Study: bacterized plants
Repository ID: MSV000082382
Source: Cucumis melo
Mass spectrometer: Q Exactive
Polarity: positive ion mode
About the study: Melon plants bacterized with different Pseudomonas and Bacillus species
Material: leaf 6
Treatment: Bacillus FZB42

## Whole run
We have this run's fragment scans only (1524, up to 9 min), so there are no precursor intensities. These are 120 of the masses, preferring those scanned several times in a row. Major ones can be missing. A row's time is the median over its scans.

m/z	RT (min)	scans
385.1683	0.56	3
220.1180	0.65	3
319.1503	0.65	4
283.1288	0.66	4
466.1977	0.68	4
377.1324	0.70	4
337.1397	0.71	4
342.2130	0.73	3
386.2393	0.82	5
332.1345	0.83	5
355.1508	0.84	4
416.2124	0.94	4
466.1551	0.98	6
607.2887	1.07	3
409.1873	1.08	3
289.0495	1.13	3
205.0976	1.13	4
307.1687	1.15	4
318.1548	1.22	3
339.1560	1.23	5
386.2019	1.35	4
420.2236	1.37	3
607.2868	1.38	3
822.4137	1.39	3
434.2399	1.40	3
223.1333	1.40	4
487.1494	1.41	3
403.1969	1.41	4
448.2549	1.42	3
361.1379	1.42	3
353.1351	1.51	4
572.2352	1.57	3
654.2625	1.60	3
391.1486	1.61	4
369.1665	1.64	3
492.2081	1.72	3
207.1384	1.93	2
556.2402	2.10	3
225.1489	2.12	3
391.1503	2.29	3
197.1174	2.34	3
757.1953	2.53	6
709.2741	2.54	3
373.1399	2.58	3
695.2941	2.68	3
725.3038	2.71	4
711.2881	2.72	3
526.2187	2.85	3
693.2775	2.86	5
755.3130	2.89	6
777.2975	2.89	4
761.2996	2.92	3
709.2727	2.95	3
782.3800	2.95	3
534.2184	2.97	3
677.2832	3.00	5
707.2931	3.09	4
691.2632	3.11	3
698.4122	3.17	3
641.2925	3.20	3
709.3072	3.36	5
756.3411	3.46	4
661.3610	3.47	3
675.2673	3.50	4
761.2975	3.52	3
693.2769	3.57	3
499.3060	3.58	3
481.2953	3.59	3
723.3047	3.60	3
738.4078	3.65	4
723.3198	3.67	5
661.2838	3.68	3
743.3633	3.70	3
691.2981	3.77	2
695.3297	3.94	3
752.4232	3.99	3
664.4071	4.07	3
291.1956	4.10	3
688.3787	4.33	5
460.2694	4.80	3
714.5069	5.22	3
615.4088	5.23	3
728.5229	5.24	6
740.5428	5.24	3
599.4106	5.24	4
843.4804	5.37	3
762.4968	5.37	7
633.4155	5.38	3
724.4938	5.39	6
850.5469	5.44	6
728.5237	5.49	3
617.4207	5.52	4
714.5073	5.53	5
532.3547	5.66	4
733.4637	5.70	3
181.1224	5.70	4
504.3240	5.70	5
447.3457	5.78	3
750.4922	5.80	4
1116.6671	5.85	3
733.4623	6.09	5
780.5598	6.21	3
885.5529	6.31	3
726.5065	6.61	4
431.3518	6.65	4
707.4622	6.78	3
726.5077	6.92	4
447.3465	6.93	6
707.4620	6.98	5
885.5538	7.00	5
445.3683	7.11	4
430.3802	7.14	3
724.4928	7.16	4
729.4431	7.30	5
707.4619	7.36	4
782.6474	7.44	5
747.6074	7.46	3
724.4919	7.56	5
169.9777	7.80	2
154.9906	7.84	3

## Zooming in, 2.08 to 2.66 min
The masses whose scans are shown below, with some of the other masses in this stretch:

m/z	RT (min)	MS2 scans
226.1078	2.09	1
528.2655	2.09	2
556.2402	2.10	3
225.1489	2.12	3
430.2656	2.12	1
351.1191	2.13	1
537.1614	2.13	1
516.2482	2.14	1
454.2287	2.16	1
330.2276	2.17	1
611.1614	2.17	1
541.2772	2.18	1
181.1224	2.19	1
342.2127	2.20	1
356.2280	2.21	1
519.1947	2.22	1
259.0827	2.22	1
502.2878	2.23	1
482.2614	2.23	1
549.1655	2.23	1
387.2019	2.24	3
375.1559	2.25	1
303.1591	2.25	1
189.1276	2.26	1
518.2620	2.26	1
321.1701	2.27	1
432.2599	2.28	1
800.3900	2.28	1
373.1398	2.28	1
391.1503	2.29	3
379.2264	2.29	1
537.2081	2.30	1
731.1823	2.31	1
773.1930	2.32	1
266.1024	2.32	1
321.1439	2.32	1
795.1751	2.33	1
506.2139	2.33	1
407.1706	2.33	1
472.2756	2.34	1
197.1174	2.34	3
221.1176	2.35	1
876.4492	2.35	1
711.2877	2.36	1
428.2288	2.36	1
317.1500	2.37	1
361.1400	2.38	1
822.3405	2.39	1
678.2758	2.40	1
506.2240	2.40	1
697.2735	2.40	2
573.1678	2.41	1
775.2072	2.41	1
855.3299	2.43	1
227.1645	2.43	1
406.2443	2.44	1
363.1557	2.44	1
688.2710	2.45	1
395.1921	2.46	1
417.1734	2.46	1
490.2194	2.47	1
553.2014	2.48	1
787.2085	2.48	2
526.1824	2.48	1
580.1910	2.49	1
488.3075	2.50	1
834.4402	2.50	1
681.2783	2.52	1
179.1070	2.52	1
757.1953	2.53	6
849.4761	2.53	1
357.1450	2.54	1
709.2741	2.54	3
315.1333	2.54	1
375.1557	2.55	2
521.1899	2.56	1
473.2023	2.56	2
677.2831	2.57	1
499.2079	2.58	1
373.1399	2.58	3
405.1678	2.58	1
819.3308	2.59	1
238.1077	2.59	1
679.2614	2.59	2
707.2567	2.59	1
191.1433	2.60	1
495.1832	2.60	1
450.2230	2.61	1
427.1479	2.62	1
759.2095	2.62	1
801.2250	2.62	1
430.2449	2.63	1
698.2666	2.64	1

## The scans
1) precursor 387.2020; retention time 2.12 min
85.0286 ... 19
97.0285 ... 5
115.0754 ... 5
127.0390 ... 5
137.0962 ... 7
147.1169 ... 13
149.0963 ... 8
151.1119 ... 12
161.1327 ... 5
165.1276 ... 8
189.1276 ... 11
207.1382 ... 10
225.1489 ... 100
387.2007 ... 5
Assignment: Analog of Megastigm-5-en-4-one 9-glucoside (CC1=C(CCC(C)OC2OC(CO)C(O)C(O)C2O)C(C)(C)CCC1=O); mass difference +13.9793, +O -H2. Ion C19H31O8+, neutral C19H30O8. The formula is firmer than the structure.
Peak assignments:
- 387.2007 precursor
- 225.1489 C13H21O3+
- 207.1382 C13H19O2+
- 189.1276 C13H17O+
- 165.1276 C11H17O+
- 149.0963 C10H13O+
- 147.1169 C11H15+
- 137.0962 C9H13O+
- 127.0390 C6H7O3+
- 97.0285 C5H5O2+
- 85.0286 C4H5O2+

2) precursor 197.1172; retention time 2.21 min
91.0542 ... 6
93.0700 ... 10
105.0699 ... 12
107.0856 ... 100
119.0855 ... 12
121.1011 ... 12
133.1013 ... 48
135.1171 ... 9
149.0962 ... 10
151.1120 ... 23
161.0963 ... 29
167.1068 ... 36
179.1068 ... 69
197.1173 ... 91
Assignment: Ion formula C11H17O3+; adduct and structure open.
Peak assignments:
- 197.1173 precursor
- 179.1068 C11H15O2+ (loss of H2O)
- 167.1068 C10H15O2+ (loss of CH2O)
- 161.0963 C11H13O+ (loss of 2 H2O)
- 151.1120 C10H15O+ (loss of CH2O2)
- 149.0962 C10H13O+ (loss of CH4O2)
- 135.1171 C10H15+ (loss of CH2O3)
- 133.1013 C10H13+ (loss of CH2O2 + H2O)
- 121.1011 C9H13+ (loss of C2H4O3)
- 119.0855 C9H11+ (loss of C2H6O3)
- 107.0856 C8H11+ (loss of C3H6O3)
- 105.0699 C8H9+ (loss of C3H8O3)
- 93.0700 C7H9+
- 91.0542 C7H7+

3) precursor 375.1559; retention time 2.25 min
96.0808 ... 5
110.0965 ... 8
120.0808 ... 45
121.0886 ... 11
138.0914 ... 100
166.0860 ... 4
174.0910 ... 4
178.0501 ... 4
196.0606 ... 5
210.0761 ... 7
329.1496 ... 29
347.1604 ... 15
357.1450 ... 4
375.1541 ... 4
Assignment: Ion C19H23N2O6+, likely [M+H]+ of C19H22N2O6; structure open.
Peak assignments:
- 375.1541 precursor
- 347.1604 C18H23N2O5+ (loss of CO)
- 329.1496 C18H21N2O4+ (loss of CH2O2)
- 210.0761 C10H12NO4+
- 196.0606 C9H10NO4+
- 138.0914 C8H12NO+
- 121.0886 C8H11N+•
- 120.0808 C8H10N+
- 110.0965 C7H12N+
- 96.0808 C6H10N+

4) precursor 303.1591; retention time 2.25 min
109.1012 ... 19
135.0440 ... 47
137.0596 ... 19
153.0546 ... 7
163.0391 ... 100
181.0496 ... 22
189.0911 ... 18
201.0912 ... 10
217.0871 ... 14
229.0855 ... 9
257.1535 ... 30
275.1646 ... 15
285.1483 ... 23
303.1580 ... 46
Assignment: Ion formula C18H23O4+; adduct and structure open.
Peak assignments:
- 303.1580 precursor
- 285.1483 C18H21O3+ (loss of H2O)
- 275.1646 C17H23O3+ (loss of CO)
- 257.1535 C17H21O2+ (loss of CH2O2)
- 229.0855 C14H13O3+ (loss of C4H10O)
- 217.0871 C13H13O3+ (loss of C5H10O)
- 201.0912 C13H13O2+
- 189.0911 C12H13O2+
- 181.0496 C9H9O4+
- 163.0391 C9H7O3+
- 153.0546 C8H9O3+
- 137.0596 C8H9O2+
- 135.0440 C8H7O2+
- 109.1012 C8H13+

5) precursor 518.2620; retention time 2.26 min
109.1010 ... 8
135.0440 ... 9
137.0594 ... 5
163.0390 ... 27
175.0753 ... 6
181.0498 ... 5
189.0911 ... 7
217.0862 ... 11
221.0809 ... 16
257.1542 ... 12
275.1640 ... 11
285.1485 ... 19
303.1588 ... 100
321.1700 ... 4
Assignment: Ion C24H40NO11+, likely [M+NH4]+ of C24H36O11; structure open. Some main peaks are unassigned, so the spectrum may be mixed.

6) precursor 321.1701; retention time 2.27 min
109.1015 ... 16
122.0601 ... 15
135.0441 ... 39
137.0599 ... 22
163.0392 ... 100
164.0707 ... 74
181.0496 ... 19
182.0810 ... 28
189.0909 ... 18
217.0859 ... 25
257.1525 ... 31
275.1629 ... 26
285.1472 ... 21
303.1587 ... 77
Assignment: Ion C18H25O5+, likely [M+H]+ of C18H24O5; structure open.
Peak assignments:
- 303.1587 C18H23O4+ (loss of H2O)
- 217.0859 C13H13O3+
- 189.0909 C12H13O2+
- 181.0496 C9H9O4+
- 163.0392 C9H7O3+
- 137.0599 C8H9O2+
- 135.0441 C8H7O2+
- 109.1015 C8H13+

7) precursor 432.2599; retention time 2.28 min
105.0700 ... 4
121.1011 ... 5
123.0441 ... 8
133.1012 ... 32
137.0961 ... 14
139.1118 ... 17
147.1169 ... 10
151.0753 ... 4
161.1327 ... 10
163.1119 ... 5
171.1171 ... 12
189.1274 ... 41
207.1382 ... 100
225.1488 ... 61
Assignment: Best ion formula, uncertain: C21H38NO8+. This spectrum alone may not be enough to confirm it.
Peak assignments:
- 225.1488 C13H21O3+
- 207.1382 C13H19O2+
- 189.1274 C13H17O+
- 171.1171 C13H15+
- 163.1119 C11H15O+
- 161.1327 C12H17+
- 151.0753 C9H11O2+
- 147.1169 C11H15+
- 139.1118 C9H15O+
- 137.0961 C9H13O+
- 133.1012 C10H13+
- 123.0441 C7H7O2+
- 121.1011 C9H13+
- 105.0700 C8H9+

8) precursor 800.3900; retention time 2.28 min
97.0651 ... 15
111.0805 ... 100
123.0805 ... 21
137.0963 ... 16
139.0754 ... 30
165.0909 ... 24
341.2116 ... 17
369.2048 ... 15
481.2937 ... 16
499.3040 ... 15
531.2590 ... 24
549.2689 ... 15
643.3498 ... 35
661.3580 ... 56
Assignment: Fragments with one fitting formula: 137.0963 C9H13O+, 123.0805 C8H11O+, 111.0805 C7H11O+, 97.0651 C6H9O+. Formula: undetermined. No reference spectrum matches.

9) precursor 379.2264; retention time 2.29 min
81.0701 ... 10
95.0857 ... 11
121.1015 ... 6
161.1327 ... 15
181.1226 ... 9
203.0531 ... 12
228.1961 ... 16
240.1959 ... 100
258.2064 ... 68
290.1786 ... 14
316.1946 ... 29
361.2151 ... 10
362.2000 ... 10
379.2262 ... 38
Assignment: Best ion formula, uncertain: C17H35N2O5S+.
Peak assignments:
- 379.2262 precursor
- 362.2000 C17H32NO5S+ (loss of NH3)
- 361.2151 C17H33N2O4S+ (loss of H2O)
- 316.1946 C16H30NO3S+ (loss of CH5NO2)
- 290.1786 C14H28NO3S+ (loss of C3H7NO2)
- 258.2064 C14H28NO3+
- 240.1959 C14H26NO2+
- 228.1961 C13H26NO2+
- 203.0531 C12H11OS+
- 181.1226 C11H17O2+
- 161.1327 C12H17+
- 121.1015 C9H13+
- 95.0857 C7H11+
- 81.0701 C6H9+

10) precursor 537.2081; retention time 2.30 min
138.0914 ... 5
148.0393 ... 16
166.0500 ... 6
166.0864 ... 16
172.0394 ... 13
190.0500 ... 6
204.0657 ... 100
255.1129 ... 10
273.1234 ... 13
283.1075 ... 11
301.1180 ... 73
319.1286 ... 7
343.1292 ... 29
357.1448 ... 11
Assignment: Ion C25H33N2O11+, likely [M+H]+ of C25H32N2O11; structure open.
Peak assignments:
- 357.1448 C19H21N2O5+
- 343.1292 C18H19N2O5+
- 319.1286 C16H19N2O5+
- 301.1180 C16H17N2O4+
- 283.1075 C16H15N2O3+
- 273.1234 C15H17N2O3+
- 255.1129 C15H15N2O2+
- 204.0657 C11H10NO3+
- 190.0500 C10H8NO3+
- 172.0394 C10H6NO2+
- 166.0864 C9H12NO2+
- 166.0500 C8H8NO3+
- 148.0393 C8H6NO2+
- 138.0914 C8H12NO+

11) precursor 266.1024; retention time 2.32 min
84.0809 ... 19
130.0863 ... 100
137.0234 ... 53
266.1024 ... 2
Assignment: Ion C13H16NO5+, likely [M+H]+ of C13H15NO5; structure open.
Peak assignments:
- 266.1024 precursor
- 137.0234 C7H5O3+
- 130.0863 C6H12NO2+
- 84.0809 C5H10N+
Possible structures for C13H15NO5 [M+H]+ (probability):
- 1-(2,4-dihydroxybenzoyl)piperidine-2-carboxylic acid, O=C(O)C1CCCCN1C(=O)c1ccc(O)cc1O 0.16
- 1-(2,5-dihydroxybenzoyl)piperidine-2-carboxylic acid, O=C(O)C1CCCCN1C(=O)c1cc(O)ccc1O 0.04
- CC1(C(=O)O)CCCN1C(=O)c1ccc(O)cc1O 0.04
- 1-(2,3-dihydroxybenzoyl)piperidine-2-carboxylic acid, O=C(O)C1CCCCN1C(=O)c1cccc(O)c1O 0.04
- something else 0.72

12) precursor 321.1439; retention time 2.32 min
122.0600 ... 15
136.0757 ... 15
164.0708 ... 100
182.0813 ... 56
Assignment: Ion formula C16H21N2O5+; adduct and structure open.
Peak assignments:
- 182.0813 C9H12NO3+
- 164.0708 C9H10NO2+
- 136.0757 C8H10NO+
- 122.0600 C7H8NO+

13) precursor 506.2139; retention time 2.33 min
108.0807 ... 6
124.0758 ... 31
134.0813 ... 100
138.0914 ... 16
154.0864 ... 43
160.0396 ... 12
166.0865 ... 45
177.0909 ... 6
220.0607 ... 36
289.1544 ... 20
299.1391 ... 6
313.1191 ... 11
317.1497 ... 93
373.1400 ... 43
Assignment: Fragments with one fitting formula: 154.0864 C8H12NO2+, 138.0914 C8H12NO+, 134.0813 C5H12NO3+, 124.0758 C7H10NO+, 108.0807 C7H10N+. Ranked ion formulas (unconfirmed): C24H32N3O9+ 0.31. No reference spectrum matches.

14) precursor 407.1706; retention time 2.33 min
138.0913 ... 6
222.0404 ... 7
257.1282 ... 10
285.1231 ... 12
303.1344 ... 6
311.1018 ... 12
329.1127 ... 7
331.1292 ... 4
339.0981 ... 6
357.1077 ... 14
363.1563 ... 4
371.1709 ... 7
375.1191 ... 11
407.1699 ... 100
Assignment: Fragments with one fitting formula: 138.0913 C8H12NO+. Formula: undetermined. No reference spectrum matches.

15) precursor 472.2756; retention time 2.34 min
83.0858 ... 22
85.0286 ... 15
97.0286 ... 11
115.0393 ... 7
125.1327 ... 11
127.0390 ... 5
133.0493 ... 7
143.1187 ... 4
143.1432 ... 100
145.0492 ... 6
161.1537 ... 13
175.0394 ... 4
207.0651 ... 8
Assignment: Ion C20H42NO11+, likely [M+NH4]+ of C20H38O11; structure open. Likely class: Fatty Acyls.
Peak assignments:
- 207.0651 C11H11O4+
- 161.1537 C9H21O2+
- 145.0492 C6H9O4+
- 143.1432 C9H19O+
- 133.0493 C5H9O4+
- 127.0390 C6H7O3+
- 125.1327 C9H17+
- 115.0393 C5H7O3+
- 97.0286 C5H5O2+
- 85.0286 C4H5O2+
- 83.0858 C6H11+

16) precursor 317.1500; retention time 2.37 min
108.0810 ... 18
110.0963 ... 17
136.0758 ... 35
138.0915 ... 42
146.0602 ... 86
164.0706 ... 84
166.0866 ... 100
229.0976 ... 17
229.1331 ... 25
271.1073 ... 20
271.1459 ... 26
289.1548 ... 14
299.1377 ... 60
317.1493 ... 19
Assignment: Ion formula C17H21N2O4+; adduct and structure open.
Peak assignments:
- 317.1493 precursor
- 289.1548 C16H21N2O3+ (loss of CO)
- 271.1073 C15H15N2O3+ (loss of C2H6O)
- 229.1331 C14H17N2O+ (loss of C3H4O3)
- 229.0976 C13H13N2O2+ (loss of C4H8O2)
- 166.0866 C9H12NO2+
- 164.0706 C9H10NO2+
- 146.0602 C9H8NO+
- 138.0915 C8H12NO+
- 136.0758 C8H10NO+
- 110.0963 C7H12N+
- 108.0810 C7H10N+

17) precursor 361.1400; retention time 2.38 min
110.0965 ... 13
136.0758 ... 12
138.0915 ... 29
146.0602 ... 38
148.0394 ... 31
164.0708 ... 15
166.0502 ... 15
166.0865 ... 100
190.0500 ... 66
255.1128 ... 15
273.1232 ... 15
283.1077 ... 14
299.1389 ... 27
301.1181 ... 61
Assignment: Ion C18H21N2O6+, likely [M+H]+ of C18H20N2O6; structure open.
Peak assignments:
- 301.1181 C16H17N2O4+ (loss of C2H4O2)
- 299.1389 C17H19N2O3+ (loss of CH2O3)
- 283.1077 C16H15N2O3+ (loss of C2H6O3)
- 273.1232 C15H17N2O3+ (loss of C3H4O3)
- 255.1128 C15H15N2O2+
- 190.0500 C10H8NO3+
- 166.0865 C9H12NO2+
- 166.0502 C8H8NO3+
- 164.0708 C9H10NO2+
- 148.0394 C8H6NO2+
- 146.0602 C9H8NO+
- 138.0915 C8H12NO+
- 136.0758 C8H10NO+
- 110.0965 C7H12N+

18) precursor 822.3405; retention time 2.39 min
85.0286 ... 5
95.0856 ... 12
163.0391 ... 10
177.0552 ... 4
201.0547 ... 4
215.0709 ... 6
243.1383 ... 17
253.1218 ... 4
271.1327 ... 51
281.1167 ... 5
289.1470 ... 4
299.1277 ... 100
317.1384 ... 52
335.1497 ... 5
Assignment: Fragments with one fitting formula: 95.0856 C7H11+, 85.0286 C4H5O2+. Formula: undetermined. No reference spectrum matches.

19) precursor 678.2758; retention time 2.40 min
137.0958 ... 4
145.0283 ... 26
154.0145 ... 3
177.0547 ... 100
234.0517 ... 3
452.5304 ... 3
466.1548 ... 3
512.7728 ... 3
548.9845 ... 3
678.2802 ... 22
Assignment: Best ion formula, uncertain: C33H44NO14+.
Peak assignments:
- 678.2802 precursor
- 177.0547 C10H9O3+
- 145.0283 C9H5O2+
- 137.0958 C9H13O+

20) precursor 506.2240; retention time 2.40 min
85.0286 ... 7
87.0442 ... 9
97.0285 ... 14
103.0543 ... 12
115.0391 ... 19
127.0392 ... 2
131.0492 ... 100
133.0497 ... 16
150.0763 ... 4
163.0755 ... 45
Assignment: Ion C22H36NO12+, likely [M+NH4]+ of C22H32O12; structure open.
Peak assignments:
- 163.0755 C10H11O2+
- 150.0763 C5H12NO4+
- 133.0497 C5H9O4+
- 131.0492 C9H7O+
- 115.0391 C5H7O3+
- 103.0543 C8H7+
- 97.0285 C5H5O2+
- 87.0442 C4H7O2+
- 85.0286 C4H5O2+
Possible structures for C22H32O12 [M+NH4]+ (probability):
- COc1cc(C=CCO)ccc1OC1OC(COC2OC(C)C(O)C(O)C2O)C(O)C(O)C1O 0.19
- something else 0.81

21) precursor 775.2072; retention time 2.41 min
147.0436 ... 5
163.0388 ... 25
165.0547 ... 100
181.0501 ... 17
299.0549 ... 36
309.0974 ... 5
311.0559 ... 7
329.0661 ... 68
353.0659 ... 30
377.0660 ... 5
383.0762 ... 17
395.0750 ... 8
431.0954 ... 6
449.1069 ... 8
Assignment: Ion C36H39O19+, likely [M+H]+ of C36H38O19; structure open. Likely class: Flavonoids.
Peak assignments:
- 449.1069 C21H21O11+
- 395.0750 C21H15O8+
- 383.0762 C20H15O8+
- 377.0660 C21H13O7+
- 353.0659 C19H13O7+
- 329.0661 C17H13O7+
- 311.0559 C17H11O6+
- 309.0974 C15H17O7+
- 299.0549 C16H11O6+
- 181.0501 C9H9O4+
- 165.0547 C9H9O3+
- 163.0388 C9H7O3+
- 147.0436 C9H7O2+

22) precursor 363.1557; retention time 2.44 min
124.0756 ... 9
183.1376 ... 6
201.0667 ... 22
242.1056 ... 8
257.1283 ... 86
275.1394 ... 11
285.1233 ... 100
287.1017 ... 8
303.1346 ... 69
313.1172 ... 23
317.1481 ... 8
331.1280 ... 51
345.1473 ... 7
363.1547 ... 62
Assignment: Ion C18H23N2O6+, likely [M+H]+ of C18H22N2O6; structure open.
Peak assignments:
- 363.1547 precursor
- 331.1280 C17H19N2O5+ (loss of CH4O)
- 313.1172 C17H17N2O4+
- 303.1346 C16H19N2O4+ (loss of C2H4O2)
- 287.1017 C15H15N2O4+ (loss of C3H8O2)
- 285.1233 C16H17N2O3+ (loss of C2H6O3)
- 275.1394 C15H19N2O3+ (loss of C3H4O3)
- 257.1283 C15H17N2O2+
- 201.0667 C11H9N2O2+
- 183.1376 C11H19O2+
- 124.0756 C7H10NO+

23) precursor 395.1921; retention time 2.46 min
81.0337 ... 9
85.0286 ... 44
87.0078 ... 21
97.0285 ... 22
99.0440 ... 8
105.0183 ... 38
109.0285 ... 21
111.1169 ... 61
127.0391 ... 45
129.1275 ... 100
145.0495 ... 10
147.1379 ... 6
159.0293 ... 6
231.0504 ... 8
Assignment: Ion C17H31O10+, likely [M+H]+ of C17H30O10; structure open. Likely class: Fatty Acyls.
Peak assignments:
- 159.0293 C6H7O5+
- 147.1379 C8H19O2+
- 145.0495 C6H9O4+
- 129.1275 C8H17O+
- 127.0391 C6H7O3+
- 111.1169 C8H15+
- 109.0285 C6H5O2+
- 105.0183 C3H5O4+
- 99.0440 C5H7O2+
- 97.0285 C5H5O2+
- 87.0078 C3H3O3+
- 85.0286 C4H5O2+
- 81.0337 C5H5O+

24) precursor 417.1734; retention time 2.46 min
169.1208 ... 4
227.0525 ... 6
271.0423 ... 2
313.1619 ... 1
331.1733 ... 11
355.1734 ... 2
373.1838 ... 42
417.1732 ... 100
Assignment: Appears at about the same time as scan 23, and the two masses fit one molecule, C17H30O10, as [M+H]+ there and [M+Na]+ here. The ion is then C17H30NaO10+.
Peak assignments:
- 417.1732 precursor
- 373.1838 C16H30NaO8+ (loss of CO2)
- 355.1734 C16H28NaO7+ (loss of CH2O3)
- 331.1733 C14H28NaO7+ (loss of C3H2O3)
- 271.0423 C9H12NaO8+
- 227.0525 C8H12NaO6+
- 169.1208 C8H18NaO2+

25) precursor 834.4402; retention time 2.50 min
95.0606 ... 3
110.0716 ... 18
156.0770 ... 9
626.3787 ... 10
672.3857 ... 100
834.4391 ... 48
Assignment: Losses from the precursor: C6H10O5 to 672.3857. Fragments with one fitting formula: 156.0770 C6H10N3O2+, 110.0716 C5H8N3+. Often a marker: 110.0716 (histidine immonium); isomers are possible. Formula: undetermined. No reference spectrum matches.

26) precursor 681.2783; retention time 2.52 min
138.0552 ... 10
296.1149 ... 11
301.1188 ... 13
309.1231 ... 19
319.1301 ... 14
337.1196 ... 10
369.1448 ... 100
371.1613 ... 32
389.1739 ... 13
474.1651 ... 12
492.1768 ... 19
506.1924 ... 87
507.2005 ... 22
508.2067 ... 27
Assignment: Fragments with one fitting formula: 138.0552 C7H8NO2+. Formula: undetermined. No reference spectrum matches.

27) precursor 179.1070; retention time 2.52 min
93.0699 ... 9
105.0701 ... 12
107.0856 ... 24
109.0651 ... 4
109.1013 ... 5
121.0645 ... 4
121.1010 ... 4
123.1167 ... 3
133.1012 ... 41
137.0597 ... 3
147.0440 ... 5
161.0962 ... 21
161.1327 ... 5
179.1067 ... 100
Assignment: Ion formula C11H15O2+; adduct and structure open.
Peak assignments:
- 179.1067 precursor
- 161.0962 C11H13O+ (loss of H2O)
- 137.0597 C8H9O2+ (loss of C3H6)
- 133.1012 C10H13+ (loss of CH2O2)
- 123.1167 C9H15+ (loss of C2O2)
- 121.1010 C9H13+ (loss of C2H2O2)
- 121.0645 C8H9O+ (loss of C3H6O)
- 109.1013 C8H13+ (loss of C3H2O2)
- 109.0651 C7H9O+ (loss of C4H6O)
- 107.0856 C8H11+ (loss of C3H4O2)
- 105.0701 C8H9+ (loss of C3H6O2)
- 93.0699 C7H9+ (loss of C4H6O2)

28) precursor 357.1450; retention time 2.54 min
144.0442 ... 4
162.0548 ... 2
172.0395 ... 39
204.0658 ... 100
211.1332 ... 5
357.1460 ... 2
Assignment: Ion C19H21N2O5+, likely [M+H]+ of C19H20N2O5; structure open.
Peak assignments:
- 357.1460 precursor
- 204.0658 C11H10NO3+
- 172.0395 C10H6NO2+
- 144.0442 C9H6NO+

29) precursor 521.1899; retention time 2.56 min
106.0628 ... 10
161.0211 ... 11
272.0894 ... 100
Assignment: Ion formula C26H30N2NaO8+; adduct and structure open.
Peak assignments:
- 272.0894 C13H15NNaO4+
- 161.0211 C7H6NaO3+
- 106.0628 C5H9NNa+

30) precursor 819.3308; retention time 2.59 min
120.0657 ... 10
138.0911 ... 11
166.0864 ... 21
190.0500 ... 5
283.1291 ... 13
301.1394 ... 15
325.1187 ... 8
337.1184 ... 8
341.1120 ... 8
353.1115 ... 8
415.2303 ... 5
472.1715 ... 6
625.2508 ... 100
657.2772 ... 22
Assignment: Losses from the precursor: C6H10O5 to 657.2772. Fragments with one fitting formula: 120.0657 C4H10NO3+. Formula: undetermined. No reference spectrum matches.

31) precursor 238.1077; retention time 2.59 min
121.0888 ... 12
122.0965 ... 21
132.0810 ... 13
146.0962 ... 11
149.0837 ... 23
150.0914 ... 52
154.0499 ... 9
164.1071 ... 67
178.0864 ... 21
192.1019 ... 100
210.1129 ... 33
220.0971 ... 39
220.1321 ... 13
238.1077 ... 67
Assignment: Ion C12H16NO4+, likely [M+H]+ of C12H15NO4; structure open.
Peak assignments:
- 238.1077 precursor
- 220.0971 C12H14NO3+ (loss of H2O)
- 210.1129 C11H16NO3+ (loss of CO)
- 192.1019 C11H14NO2+ (loss of CH2O2)
- 178.0864 C10H12NO2+ (loss of C2H4O2)
- 164.1071 C10H14NO+ (loss of C2H2O3)
- 154.0499 C7H8NO3+ (loss of C5H8O)
- 150.0914 C9H12NO+ (loss of C3H4O3)
- 149.0837 C9H11NO+•
- 146.0962 C10H12N+ (loss of C2H4O4)
- 132.0810 C9H10N+
- 122.0965 C8H12N+
- 121.0888 C8H11N+•

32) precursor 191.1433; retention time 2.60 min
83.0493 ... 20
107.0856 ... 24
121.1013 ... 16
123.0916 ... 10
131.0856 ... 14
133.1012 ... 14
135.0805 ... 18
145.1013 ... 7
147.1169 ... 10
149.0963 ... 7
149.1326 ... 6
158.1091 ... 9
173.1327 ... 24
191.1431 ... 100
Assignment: Ion formula C13H19O+; adduct and structure open.
Peak assignments:
- 191.1431 precursor
- 173.1327 C13H17+ (loss of H2O)
- 158.1091 C12H14+•
- 149.1326 C11H17+ (loss of C2H2O)
- 149.0963 C10H13O+ (loss of C3H6)
- 147.1169 C11H15+ (loss of C2H4O)
- 145.1013 C11H13+ (loss of C2H6O)
- 135.0805 C9H11O+ (loss of C4H8)
- 133.1012 C10H13+ (loss of C3H6O)
- 131.0856 C10H11+ (loss of C3H8O)
- 121.1013 C9H13+ (loss of C4H6O)
- 107.0856 C8H11+ (loss of C5H8O)
- 83.0493 C5H7O+

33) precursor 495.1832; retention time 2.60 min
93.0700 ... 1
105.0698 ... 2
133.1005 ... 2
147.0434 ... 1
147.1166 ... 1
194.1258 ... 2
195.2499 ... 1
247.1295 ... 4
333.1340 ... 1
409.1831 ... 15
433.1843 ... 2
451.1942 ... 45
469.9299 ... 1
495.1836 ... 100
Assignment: Ion C22H32NaO11+, likely [M+Na]+ of C22H32O11; structure open.
Peak assignments:
- 495.1836 precursor
- 451.1942 C21H32NaO9+ (loss of CO2)
- 433.1843 C21H30NaO8+ (loss of CH2O3)
- 409.1831 C19H30NaO8+ (loss of C3H2O3)
- 105.0698 C8H9+

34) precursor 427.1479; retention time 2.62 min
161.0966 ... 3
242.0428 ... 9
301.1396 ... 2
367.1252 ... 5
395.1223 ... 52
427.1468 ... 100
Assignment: Losses from the precursor: CH4O to 395.1223. Ranked ion formulas (unconfirmed): C20H24N2NaO7+ 0.50. Top candidate: [M+Na]+ of C20H24N2O7. Under C20H24N2NaO7+: fragments: 395.1223 C19H20N2NaO6+, 367.1252 C18H20N2NaO5+, 301.1396 C13H21N2O6+, 242.0428 C11H9NNaO4+, 161.0966 C11H13O+. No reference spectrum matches.

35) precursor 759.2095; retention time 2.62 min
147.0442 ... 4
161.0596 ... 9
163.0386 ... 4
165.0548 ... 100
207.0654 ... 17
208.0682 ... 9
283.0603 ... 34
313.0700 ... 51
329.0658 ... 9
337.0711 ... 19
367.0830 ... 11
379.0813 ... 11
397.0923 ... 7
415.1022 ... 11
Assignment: Ion C36H39O18+, likely [M+H]+ of C36H38O18; structure open.
Peak assignments:
- 415.1022 C21H19O9+
- 397.0923 C21H17O8+
- 379.0813 C21H15O7+
- 367.0830 C20H15O7+
- 337.0711 C19H13O6+
- 329.0658 C17H13O7+
- 313.0700 C17H13O6+
- 283.0603 C16H11O5+
- 207.0654 C11H11O4+
- 165.0548 C9H9O3+
- 163.0386 C9H7O3+
- 161.0596 C10H9O2+
- 147.0442 C9H7O2+

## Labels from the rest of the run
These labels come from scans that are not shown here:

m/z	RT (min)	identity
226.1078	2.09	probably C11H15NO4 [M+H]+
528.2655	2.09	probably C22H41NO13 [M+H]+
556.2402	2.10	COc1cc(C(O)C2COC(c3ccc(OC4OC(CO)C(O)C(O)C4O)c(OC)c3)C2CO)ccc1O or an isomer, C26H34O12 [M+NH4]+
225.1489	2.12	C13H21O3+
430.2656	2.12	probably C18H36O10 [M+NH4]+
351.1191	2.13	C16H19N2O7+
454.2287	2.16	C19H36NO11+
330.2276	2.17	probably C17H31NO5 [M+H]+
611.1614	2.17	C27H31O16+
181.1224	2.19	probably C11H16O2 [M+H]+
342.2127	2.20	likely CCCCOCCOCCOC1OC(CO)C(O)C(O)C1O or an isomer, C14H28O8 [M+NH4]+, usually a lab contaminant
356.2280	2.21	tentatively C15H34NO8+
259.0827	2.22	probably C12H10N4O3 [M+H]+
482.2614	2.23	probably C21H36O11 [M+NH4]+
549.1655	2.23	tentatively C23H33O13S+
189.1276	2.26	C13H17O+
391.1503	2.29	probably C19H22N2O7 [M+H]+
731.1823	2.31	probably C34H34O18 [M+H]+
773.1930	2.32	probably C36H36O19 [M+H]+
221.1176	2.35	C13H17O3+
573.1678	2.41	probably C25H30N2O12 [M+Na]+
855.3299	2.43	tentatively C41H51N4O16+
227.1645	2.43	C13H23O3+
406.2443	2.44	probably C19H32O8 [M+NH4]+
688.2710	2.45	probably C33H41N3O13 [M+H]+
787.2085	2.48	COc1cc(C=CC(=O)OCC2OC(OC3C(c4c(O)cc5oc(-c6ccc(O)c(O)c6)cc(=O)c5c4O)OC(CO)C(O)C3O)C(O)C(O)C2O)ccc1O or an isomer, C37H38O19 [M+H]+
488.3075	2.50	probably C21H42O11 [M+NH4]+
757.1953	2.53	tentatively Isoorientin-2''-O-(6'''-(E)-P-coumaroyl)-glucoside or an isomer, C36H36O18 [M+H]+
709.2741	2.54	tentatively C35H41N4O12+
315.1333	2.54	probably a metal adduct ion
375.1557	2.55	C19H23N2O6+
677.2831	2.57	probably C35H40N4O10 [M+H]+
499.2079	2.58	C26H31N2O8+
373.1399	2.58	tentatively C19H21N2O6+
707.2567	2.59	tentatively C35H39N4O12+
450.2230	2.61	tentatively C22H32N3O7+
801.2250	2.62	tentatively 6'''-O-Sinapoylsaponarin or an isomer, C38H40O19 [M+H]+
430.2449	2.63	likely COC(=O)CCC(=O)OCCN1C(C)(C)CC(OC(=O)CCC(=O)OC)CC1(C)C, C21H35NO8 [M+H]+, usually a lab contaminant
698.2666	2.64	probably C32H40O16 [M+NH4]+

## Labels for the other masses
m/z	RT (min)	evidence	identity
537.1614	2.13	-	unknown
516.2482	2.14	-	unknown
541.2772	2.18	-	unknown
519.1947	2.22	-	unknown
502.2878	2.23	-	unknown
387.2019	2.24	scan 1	C19H31O8+
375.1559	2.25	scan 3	probably C19H22N2O6 [M+H]+
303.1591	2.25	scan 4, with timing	probably [M+H-H2O]+ of the molecule that gives 321.1701 (C18H24O5)
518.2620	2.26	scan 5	probably C24H36O11 [M+NH4]+ (the spectrum may be mixed)
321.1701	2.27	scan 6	probably C18H24O5 [M+H]+
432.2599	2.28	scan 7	tentatively C21H38NO8+
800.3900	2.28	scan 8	unknown
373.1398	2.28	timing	probably [M+H-H2O]+ of the molecule that gives 391.1503 (C19H22N2O7)
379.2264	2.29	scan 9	tentatively C17H35N2O5S+
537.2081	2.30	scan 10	probably C25H32N2O11 [M+H]+
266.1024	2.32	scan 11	probably C13H15NO5 [M+H]+
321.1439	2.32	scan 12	C16H21N2O5+
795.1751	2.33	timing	probably [M+Na]+ of the molecule that gives 773.1930 (C36H36O19)
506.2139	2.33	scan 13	unknown
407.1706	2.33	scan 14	unknown
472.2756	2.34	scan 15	probably C20H38O11 [M+NH4]+
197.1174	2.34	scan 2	C11H17O3+
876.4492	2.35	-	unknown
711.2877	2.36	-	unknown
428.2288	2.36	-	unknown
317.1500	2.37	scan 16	C17H21N2O4+
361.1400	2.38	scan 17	probably C18H20N2O6 [M+H]+
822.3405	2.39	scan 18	unknown
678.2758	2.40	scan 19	tentatively C33H44NO14+
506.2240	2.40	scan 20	probably C22H32O12 [M+NH4]+
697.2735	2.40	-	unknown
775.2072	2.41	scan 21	probably C36H38O19 [M+H]+
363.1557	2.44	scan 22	probably C18H22N2O6 [M+H]+
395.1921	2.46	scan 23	probably C17H30O10 [M+H]+
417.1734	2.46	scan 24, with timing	probably [M+Na]+ of the molecule that gives 395.1921 (C17H30O10)
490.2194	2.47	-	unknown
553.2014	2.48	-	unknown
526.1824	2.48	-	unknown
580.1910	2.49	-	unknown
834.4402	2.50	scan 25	unknown
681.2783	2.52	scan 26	unknown
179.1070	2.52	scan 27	C11H15O2+
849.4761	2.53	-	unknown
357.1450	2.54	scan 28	probably C19H20N2O5 [M+H]+
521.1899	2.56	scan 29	C26H30N2NaO8+
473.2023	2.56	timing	probably [M+H]+ of the molecule that gives 495.1832 (C22H32O11)
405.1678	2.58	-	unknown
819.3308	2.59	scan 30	unknown
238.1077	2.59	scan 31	probably C12H15NO4 [M+H]+
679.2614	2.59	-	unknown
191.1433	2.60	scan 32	C13H19O+
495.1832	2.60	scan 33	probably C22H32O11 [M+Na]+
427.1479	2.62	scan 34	unknown
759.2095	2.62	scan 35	probably C36H38O18 [M+H]+

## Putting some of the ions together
- At 2.27 min, 2 masses probably come from one molecule, C18H24O5: 321.1701 [M+H]+ and 303.1591 [M+H-H2O]+.
- At 2.29 min, 2 masses probably come from one molecule, C19H22N2O7: 391.1503 [M+H]+ and 373.1398 [M+H-H2O]+.
- At 2.32 min, 2 masses probably come from one molecule, C36H36O19: 773.1930 [M+H]+ and 795.1751 [M+Na]+.
- At 2.46 min, 2 masses probably come from one molecule, C17H30O10: 395.1921 [M+H]+ and 417.1734 [M+Na]+.
- At 2.60 min, 2 masses probably come from one molecule, C22H32O11: 495.1832 [M+Na]+ and 473.2023 [M+H]+.